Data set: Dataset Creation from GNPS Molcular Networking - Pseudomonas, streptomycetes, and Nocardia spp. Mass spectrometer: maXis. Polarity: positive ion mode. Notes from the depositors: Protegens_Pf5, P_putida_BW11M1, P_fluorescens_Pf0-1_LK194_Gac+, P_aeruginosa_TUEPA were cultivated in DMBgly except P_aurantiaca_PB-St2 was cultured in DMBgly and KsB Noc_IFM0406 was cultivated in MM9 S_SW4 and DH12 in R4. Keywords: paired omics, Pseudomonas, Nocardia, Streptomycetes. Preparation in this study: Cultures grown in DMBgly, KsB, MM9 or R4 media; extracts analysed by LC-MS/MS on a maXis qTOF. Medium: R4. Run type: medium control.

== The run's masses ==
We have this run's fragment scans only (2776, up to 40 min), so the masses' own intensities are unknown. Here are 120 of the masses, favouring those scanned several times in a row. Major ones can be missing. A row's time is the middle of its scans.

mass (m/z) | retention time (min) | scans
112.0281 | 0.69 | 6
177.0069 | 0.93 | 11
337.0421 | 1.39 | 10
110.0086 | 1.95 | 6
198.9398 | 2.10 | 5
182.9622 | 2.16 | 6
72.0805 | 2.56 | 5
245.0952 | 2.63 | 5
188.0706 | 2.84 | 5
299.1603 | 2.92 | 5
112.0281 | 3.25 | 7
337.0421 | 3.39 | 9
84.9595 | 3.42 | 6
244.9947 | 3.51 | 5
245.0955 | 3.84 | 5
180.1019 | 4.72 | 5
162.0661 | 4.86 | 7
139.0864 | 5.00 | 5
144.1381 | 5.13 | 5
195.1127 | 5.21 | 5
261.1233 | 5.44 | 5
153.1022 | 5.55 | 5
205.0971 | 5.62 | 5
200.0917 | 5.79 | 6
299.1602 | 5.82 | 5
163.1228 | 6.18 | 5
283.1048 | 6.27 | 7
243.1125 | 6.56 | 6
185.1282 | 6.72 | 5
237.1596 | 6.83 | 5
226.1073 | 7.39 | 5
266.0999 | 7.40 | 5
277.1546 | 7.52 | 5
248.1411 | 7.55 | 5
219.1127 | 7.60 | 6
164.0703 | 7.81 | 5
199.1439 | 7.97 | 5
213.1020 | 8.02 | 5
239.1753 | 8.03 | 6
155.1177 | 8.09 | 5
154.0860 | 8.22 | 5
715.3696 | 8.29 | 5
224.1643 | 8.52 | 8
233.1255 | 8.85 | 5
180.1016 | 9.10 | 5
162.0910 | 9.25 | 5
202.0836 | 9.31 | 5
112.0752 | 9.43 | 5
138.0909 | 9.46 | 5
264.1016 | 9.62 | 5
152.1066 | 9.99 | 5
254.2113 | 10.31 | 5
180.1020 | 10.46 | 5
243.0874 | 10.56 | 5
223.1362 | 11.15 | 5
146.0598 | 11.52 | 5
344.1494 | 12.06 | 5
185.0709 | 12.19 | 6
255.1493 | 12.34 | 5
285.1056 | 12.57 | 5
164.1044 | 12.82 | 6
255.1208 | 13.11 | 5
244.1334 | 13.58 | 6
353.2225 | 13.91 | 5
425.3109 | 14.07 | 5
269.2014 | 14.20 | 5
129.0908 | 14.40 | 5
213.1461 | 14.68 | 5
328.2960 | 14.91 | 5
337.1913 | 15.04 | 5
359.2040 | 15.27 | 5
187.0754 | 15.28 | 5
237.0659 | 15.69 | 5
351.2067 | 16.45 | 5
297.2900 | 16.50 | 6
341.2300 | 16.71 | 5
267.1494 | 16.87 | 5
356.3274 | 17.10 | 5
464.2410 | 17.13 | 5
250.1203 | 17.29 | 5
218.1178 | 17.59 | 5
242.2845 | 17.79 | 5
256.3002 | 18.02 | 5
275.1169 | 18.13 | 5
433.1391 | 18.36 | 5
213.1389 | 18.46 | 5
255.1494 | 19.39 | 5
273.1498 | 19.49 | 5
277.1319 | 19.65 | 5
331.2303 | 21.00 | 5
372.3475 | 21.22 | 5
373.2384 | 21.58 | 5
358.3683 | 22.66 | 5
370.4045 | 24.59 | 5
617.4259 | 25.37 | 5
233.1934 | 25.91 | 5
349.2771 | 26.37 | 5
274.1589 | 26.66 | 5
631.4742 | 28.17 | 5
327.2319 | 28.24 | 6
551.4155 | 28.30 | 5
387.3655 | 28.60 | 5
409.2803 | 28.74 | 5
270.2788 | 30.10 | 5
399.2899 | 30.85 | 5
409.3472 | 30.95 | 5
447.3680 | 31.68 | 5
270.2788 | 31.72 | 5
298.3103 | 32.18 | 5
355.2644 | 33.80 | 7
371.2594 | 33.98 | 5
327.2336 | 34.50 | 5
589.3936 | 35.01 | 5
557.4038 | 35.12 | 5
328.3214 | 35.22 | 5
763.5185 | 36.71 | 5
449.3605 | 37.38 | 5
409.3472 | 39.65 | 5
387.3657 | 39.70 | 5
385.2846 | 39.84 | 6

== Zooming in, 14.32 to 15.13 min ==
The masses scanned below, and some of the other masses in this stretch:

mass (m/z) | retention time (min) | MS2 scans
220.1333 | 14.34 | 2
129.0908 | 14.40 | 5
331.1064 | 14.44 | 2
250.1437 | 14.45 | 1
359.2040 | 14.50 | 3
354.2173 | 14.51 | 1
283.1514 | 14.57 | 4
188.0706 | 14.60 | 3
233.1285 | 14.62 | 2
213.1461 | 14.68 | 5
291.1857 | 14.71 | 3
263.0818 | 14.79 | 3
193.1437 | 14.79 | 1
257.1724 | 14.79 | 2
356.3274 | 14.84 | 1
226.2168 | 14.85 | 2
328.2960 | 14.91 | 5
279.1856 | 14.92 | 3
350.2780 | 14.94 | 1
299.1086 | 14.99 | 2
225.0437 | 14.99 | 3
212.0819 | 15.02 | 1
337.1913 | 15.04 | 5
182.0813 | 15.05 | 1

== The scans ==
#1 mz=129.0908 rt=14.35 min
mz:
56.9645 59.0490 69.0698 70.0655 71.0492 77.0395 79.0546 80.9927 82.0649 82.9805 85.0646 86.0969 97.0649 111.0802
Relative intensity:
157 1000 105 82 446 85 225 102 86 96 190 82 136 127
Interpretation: C7H13O2+; most likely C7H12O2 as [M+H]+. No structure assigned. Confidence 0.88.
Fragment ions: 111.0802: C7H11O+ loss of H2O; 97.0649: C6H9O+ loss of CH4O; 85.0646: C5H9O+ loss of C2H4O; 79.0546: C6H7+; 77.0395: C6H5+; 71.0492: C4H7O+ loss of C3H6O; 69.0698: C5H9+ loss of C2H4O2; 59.0490: C3H7O+ loss of C4H6O

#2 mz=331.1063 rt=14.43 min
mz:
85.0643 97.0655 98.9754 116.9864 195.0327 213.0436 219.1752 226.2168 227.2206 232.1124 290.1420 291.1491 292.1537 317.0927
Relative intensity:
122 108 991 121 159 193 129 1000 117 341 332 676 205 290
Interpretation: Small ions: 97.0655 C6H9O+. No confident formula. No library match.

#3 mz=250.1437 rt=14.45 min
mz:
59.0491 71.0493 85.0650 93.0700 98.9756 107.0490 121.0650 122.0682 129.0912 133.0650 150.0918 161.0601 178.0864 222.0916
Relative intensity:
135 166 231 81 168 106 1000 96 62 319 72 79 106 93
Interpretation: Formula candidates: C14H20NO3+ 0.56. The first would be C14H19NO3 as [M+H]+. Assuming C14H20NO3+: peaks explained: 178.0864 C10H12NO2+, 161.0601 C10H9O2+, 150.0918 C9H12NO+, 133.0650 C9H9O+, 129.0912 C7H13O2+, 121.0650 C8H9O+, 107.0490 C7H7O+, 93.0700 C7H9+, 85.0650 C5H9O+, 71.0493 C4H7O+, 59.0491 C3H7O+. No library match.

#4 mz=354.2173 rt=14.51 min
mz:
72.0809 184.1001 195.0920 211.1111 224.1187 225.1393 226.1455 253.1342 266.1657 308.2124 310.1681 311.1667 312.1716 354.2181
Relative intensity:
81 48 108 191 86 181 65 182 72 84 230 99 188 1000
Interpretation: C21H28N3O2+; most likely C21H27N3O2 as [M+H]+. No structure assigned. Confidence 0.83.
Fragment ions: 312.1716: C18H22N3O2+ loss of C3H6; 310.1681: C19H22N2O2+•; 308.2124: C20H26N3+ loss of CH2O2; 266.1657: C17H20N3+ loss of C4H8O2; 253.1342: C16H17N2O+; 225.1393: C15H17N2+; 224.1187: C14H14N3+; 195.0920: C13H11N2+; 184.1001: C12H12N2+•; 72.0809: C4H10N+

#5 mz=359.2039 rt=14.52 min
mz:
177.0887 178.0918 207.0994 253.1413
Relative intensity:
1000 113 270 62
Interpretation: Ion formula C14H27N6O5+; adduct and structure open. Confidence 0.97. Class: Organonitrogen compounds.
Fragment ions: 253.1413: C10H17N6O2+; 207.0994: C10H13N3O2+•; 177.0887: C7H9N6+

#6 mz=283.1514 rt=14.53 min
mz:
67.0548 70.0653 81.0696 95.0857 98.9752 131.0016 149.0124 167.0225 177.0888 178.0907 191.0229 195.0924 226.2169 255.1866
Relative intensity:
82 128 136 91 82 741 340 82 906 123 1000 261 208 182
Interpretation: Small ions: 95.0857 C7H11+, 81.0696 C6H9+, 70.0653 C4H8N+, 67.0548 C5H7+. No confident formula. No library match.

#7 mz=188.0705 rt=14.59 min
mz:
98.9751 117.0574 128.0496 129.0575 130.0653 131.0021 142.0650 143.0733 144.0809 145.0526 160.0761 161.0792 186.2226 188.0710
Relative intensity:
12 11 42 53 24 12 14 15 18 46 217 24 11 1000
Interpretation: Ion formula C11H10NO2+; adduct and structure open. Confidence 1.00.
Fragment ions: 188.0710: C11H10NO2+ (precursor); 160.0761: C10H10NO+ loss of CO; 145.0526: C9H7NO+•; 144.0809: C10H10N+ loss of CO2; 142.0650: C10H8N+ loss of CH2O2; 130.0653: C9H8N+ loss of C2H2O2; 129.0575: C9H7N+•; 128.0496: C9H6N+ loss of C2H4O2

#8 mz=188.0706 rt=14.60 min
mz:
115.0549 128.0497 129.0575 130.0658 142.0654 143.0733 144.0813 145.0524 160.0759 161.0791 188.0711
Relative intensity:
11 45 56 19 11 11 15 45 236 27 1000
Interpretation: Ion formula C11H10NO2+; adduct and structure open. Confidence 1.00.
Fragment ions: 188.0711: C11H10NO2+ (precursor); 160.0759: C10H10NO+ loss of CO; 145.0524: C9H7NO+•; 144.0813: C10H10N+ loss of CO2; 142.0654: C10H8N+ loss of CH2O2; 130.0658: C9H8N+ loss of C2H2O2; 129.0575: C9H7N+•; 128.0497: C9H6N+ loss of C2H4O2; 115.0549: C9H7+ loss of C2H3NO2

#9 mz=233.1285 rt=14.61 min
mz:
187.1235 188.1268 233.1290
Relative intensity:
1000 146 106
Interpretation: C13H17N2O2+; most likely C13H16N2O2 as [M+H]+. No structure assigned. Confidence 0.99. Class: Carboxylic acids and derivatives.
Fragment ions: 233.1290: C13H17N2O2+ (precursor); 187.1235: C12H15N2+ loss of CH2O2
Ranked candidates for C13H16N2O2 [M+H]+: CC(C)C(Nc1c[nH]c2ccccc12)C(=O)O (in silico): 0.17; something else: 0.83

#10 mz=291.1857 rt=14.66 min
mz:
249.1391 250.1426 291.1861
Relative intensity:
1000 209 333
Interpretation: Ion formula probably C20H23N2+. Confidence 0.78.
Fragment ions: 291.1861: C20H23N2+ (precursor); 249.1391: C17H17N2+ loss of C3H6

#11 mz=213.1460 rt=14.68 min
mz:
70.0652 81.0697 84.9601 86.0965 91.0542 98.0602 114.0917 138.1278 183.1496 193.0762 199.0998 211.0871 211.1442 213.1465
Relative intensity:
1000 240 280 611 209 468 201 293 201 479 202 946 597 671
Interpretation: Small ions: 138.1278 C9H16N+. No confident formula. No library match.

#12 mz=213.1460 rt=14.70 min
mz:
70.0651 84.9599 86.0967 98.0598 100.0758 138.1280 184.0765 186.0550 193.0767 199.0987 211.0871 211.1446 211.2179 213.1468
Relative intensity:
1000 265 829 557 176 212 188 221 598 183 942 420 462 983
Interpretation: Small ions: 138.1280 C9H16N+. No confident formula. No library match.

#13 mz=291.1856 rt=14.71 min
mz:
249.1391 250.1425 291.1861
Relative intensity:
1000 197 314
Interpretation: Ion formula probably C20H23N2+. Confidence 0.78.
Fragment ions: 291.1861: C20H23N2+ (precursor); 249.1391: C17H17N2+ loss of C3H6

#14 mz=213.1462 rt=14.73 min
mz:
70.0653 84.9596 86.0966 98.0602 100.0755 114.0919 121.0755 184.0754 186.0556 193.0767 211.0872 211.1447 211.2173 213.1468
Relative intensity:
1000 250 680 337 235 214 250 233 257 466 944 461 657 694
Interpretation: No confident formula. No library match.

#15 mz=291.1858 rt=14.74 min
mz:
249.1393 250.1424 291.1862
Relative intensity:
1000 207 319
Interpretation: Ion formula probably C20H23N2+. Confidence 0.78.
Fragment ions: 291.1862: C20H23N2+ (precursor); 249.1393: C17H17N2+ loss of C3H6

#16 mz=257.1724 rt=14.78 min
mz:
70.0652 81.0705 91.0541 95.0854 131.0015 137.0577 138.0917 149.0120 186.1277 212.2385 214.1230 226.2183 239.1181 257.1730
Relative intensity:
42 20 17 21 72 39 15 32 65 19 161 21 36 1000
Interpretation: Small ions: 70.0652 C4H8N+. Often a marker: 70.0652 (proline immonium); isomers are possible. No confident formula. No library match.

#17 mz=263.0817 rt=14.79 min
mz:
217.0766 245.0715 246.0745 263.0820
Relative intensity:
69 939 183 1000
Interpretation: Neutral losses: H2O to 245.0715. Formula candidates: C16H11N2O2+ 0.86. The first would be C16H10N2O2 as [M+H]+. Assuming C16H11N2O2+: peaks explained: 245.0715 C16H9N2O+, 217.0766 C15H9N2+. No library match.

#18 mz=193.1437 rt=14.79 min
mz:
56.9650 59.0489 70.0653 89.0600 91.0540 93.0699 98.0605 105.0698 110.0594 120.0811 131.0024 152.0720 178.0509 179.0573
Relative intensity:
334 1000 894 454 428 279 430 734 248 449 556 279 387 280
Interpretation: Small ions: 120.0811 C8H10N+, 89.0600 C4H9O2+, 70.0653 C4H8N+, 59.0489 C3H7O+. Often a marker: 120.0811 (phenylalanine immonium), 89.0600 (polyethylene glycol unit), 70.0653 (proline immonium); isomers are possible. No confident formula. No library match.

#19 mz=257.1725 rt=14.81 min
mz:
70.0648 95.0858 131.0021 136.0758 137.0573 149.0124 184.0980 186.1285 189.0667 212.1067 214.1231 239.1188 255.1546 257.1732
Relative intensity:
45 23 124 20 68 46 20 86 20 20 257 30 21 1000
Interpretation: Small ions: 70.0648 C4H8N+. Often a marker: 70.0648 (proline immonium); isomers are possible. No confident formula. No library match.

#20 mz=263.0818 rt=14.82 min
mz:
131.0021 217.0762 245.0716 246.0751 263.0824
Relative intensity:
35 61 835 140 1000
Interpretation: C16H11N2O2+; most likely C16H10N2O2 as [M+H]+. No structure assigned. Confidence 0.88.
Fragment ions: 263.0824: C16H11N2O2+ (precursor); 245.0716: C16H9N2O+ loss of H2O; 217.0762: C15H9N2+ loss of CH2O2
Ranked candidates for C16H10N2O2 [M+H]+: 5,12-dihydroquinolino[4,3-b]quinoline-6,7-dione, O=c1[nH]c2ccccc2c2[nH]c3ccccc3c(=O)c12: 0.09; 5,8-dihydroquinolino[3,4-c]quinoline-6,7-dione, O=c1[nH]c2ccccc2c2c1c(=O)[nH]c1ccccc12: 0.08; 6H-indolo[2,3-b]quinoline-4-carboxylic acid, O=C(O)c1cccc2cc3c(nc12)[nH]c1ccccc13: 0.05; something else: 0.78

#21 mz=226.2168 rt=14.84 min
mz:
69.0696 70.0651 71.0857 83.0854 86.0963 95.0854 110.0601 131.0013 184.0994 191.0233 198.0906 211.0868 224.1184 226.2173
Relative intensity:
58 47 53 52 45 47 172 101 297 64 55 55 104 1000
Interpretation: Ion formula probably C14H28NO+. This spectrum alone may not be enough to confirm it.

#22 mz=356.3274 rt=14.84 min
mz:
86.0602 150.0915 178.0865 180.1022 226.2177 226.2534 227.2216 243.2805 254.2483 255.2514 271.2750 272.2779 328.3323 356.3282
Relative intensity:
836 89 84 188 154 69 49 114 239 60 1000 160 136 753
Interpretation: Neutral losses: CO to 328.3323. Small ions: 86.0602 C4H8NO+. Formula candidates: C20H42N3O2+ 0.27. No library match.

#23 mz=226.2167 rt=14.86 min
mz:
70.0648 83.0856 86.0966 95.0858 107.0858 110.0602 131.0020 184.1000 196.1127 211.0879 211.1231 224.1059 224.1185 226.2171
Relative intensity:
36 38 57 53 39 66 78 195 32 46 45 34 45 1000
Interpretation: Ion formula probably C14H28NO+. This spectrum alone may not be enough to confirm it.

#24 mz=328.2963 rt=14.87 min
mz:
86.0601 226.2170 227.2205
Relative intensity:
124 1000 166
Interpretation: C18H38N3O2+; most likely C18H37N3O2 as [M+H]+. No structure assigned. Confidence 0.89.
Fragment ions: 226.2170: C14H28NO+; 86.0601: C4H8NO+
Ranked candidates for C18H37N3O2 [M+H]+: CCCCCCCCCCCC(=O)NCCNCCNC(C)=O (in silico): 0.20; something else: 0.80

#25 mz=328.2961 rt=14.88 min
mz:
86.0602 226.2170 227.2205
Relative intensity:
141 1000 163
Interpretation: C18H38N3O2+; most likely C18H37N3O2 as [M+H]+. No structure assigned. Confidence 0.89.
Fragment ions: 226.2170: C14H28NO+; 86.0602: C4H8NO+
Ranked candidates for C18H37N3O2 [M+H]+: CCCCCCCCCCCC(=O)NCCNCCNC(C)=O (in silico): 0.20; something else: 0.80

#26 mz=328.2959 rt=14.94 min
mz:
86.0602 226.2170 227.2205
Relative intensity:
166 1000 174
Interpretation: C18H38N3O2+; most likely C18H37N3O2 as [M+H]+. No structure assigned. Confidence 0.89.
Fragment ions: 226.2170: C14H28NO+; 86.0602: C4H8NO+
Ranked candidates for C18H37N3O2 [M+H]+: CCCCCCCCCCCC(=O)NCCNCCNC(C)=O (in silico): 0.20; something else: 0.80

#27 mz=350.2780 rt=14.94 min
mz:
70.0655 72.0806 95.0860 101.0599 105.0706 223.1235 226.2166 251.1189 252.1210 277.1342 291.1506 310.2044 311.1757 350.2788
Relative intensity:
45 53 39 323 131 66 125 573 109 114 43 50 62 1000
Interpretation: Elutes with scan 24, and together they fit one molecule, C18H37N3O2, as [M+H]+ there and [M+Na]+ here. So this ion is probably C18H37N3NaO2+.

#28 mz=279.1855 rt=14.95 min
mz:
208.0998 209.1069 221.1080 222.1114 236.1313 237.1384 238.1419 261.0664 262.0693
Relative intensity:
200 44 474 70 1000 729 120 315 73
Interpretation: C19H23N2+; most likely C19H22N2 as [M+H]+. No structure assigned. Confidence 0.89.
Fragment ions: 237.1384: C16H17N2+ loss of C3H6; 236.1313: C16H16N2+•; 221.1080: C15H13N2+ loss of C4H10; 209.1069: C14H13N2+ loss of C5H10; 208.0998: C14H12N2+•
Ranked candidates for C19H22N2 [M+H]+: CCN(c1ccc(-c2cc3ccccc3[nH]2)cc1)C(C)C (in silico): 0.10; something else: 0.90

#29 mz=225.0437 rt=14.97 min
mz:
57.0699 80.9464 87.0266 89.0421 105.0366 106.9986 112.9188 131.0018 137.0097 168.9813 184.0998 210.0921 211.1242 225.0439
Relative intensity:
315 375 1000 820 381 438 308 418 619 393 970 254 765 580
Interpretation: Neutral losses: C4H8 to 168.9813. Small ions: 57.0699 C4H9+. No confident formula. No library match.

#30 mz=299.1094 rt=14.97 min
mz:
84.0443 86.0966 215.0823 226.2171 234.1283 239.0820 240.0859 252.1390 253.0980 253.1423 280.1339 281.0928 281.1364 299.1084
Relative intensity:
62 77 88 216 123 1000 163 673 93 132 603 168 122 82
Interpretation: Small ions: 86.0966 C5H12N+, 84.0443 C4H6NO+. No confident formula. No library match.

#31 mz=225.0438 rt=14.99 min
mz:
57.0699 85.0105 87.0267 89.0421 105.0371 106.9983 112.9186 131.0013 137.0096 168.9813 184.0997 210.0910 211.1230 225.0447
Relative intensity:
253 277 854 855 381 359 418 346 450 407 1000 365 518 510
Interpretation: Neutral losses: C4H8 to 168.9813. Small ions: 57.0699 C4H9+. No confident formula. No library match.

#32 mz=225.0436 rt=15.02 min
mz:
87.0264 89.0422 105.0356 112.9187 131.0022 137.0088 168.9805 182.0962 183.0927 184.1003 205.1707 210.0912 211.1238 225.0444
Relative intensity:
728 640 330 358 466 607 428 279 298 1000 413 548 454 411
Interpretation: Neutral losses: C4H8 to 168.9805. No confident formula. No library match.

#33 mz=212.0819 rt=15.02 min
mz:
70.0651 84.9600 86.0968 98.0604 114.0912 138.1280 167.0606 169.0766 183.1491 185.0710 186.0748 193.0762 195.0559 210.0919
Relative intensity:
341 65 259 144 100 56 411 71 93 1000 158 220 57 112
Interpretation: Ion formula probably C12H10N3O+. This spectrum alone may not be enough to confirm it. Confidence 0.81.
Fragment ions: 195.0559: C12H7N2O+ loss of NH3; 185.0710: C11H9N2O+ loss of HCN; 169.0766: C11H9N2+ loss of HNCO; 167.0606: C11H7N2+ loss of CH3NO
Ranked candidates for C12H9N3O [M+H]+: 9H-Pyrido[3,4-b]indole-1-carboxamide, NC(=O)c1nccc2c1[nH]c1ccccc12: 0.18; 9H-pyrido[3,4-b]indole-3-carboxamide, NC(=O)c1cc2c(cn1)[nH]c1ccccc12: 0.09; something else: 0.73

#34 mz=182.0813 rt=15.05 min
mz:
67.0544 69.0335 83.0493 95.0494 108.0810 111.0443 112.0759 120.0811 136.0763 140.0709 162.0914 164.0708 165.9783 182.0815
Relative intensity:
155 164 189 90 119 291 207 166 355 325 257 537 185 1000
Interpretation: C9H12NO3+; most likely C9H11NO3 as [M+H]+. No structure assigned. Confidence 0.84.
Fragment ions: 182.0815: C9H12NO3+ (precursor); 164.0708: C9H10NO2+ loss of H2O; 140.0709: C7H10NO2+ loss of C2H2O; 136.0763: C8H10NO+ loss of CH2O2; 120.0811: C8H10N+ loss of CH2O3; 112.0759: C6H10NO+ loss of C3H2O2; 111.0443: C6H7O2+ loss of C3H5NO; 108.0810: C7H10N+ loss of C2H2O3; 95.0494: C6H7O+ loss of C3H5NO2; 83.0493: C5H7O+ loss of C4H5NO2; 69.0335: C4H5O+; 67.0544: C5H7+

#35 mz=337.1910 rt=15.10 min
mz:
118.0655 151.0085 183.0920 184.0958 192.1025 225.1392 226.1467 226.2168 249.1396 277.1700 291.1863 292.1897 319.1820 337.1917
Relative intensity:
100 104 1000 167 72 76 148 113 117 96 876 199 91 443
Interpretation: Ion formula C21H25N2O2+; adduct and structure open. Confidence 0.99.
Fragment ions: 337.1917: C21H25N2O2+ (precursor); 319.1820: C21H23N2O+ loss of H2O; 291.1863: C20H23N2+ loss of CH2O2; 277.1700: C19H21N2+ loss of C2H4O2; 249.1396: C17H17N2+ loss of C4H8O2; 226.1467: C15H18N2+•; 225.1392: C15H17N2+; 192.1025: C11H14NO2+; 183.0920: C12H11N2+; 118.0655: C8H8N+

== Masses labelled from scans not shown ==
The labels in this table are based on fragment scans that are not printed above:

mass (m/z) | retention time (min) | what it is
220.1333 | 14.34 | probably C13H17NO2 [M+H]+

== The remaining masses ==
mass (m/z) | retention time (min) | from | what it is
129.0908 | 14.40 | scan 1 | probably C7H12O2 [M+H]+
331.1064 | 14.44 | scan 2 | unknown
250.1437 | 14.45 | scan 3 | unknown
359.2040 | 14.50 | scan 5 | C14H27N6O5+
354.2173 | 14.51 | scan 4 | probably C21H27N3O2 [M+H]+
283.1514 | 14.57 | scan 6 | unknown
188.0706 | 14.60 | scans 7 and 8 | C11H10NO2+
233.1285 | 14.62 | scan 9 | probably C13H16N2O2 [M+H]+
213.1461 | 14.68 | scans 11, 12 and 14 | unknown
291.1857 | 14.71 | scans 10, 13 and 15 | tentatively C20H23N2+
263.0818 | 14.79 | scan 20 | probably C16H10N2O2 [M+H]+
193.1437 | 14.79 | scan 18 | unknown
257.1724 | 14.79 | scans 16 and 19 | unknown
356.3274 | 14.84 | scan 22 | unknown
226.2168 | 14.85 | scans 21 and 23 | tentatively C14H28NO+
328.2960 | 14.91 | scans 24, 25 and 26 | probably C18H37N3O2 [M+H]+
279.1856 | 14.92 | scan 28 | probably C19H22N2 [M+H]+
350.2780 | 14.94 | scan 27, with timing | probably [M+Na]+ of the molecule that gives 328.2960 (C18H37N3O2)
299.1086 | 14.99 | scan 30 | unknown
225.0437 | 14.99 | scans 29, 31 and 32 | unknown
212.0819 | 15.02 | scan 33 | tentatively C12H10N3O+
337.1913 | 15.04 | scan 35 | C21H25N2O2+
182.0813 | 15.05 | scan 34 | probably C9H11NO3 [M+H]+

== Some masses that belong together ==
- At 14.91 min, 2 masses probably come from one molecule, C18H37N3O2: 328.2960 [M+H]+ and 350.2780 [M+Na]+.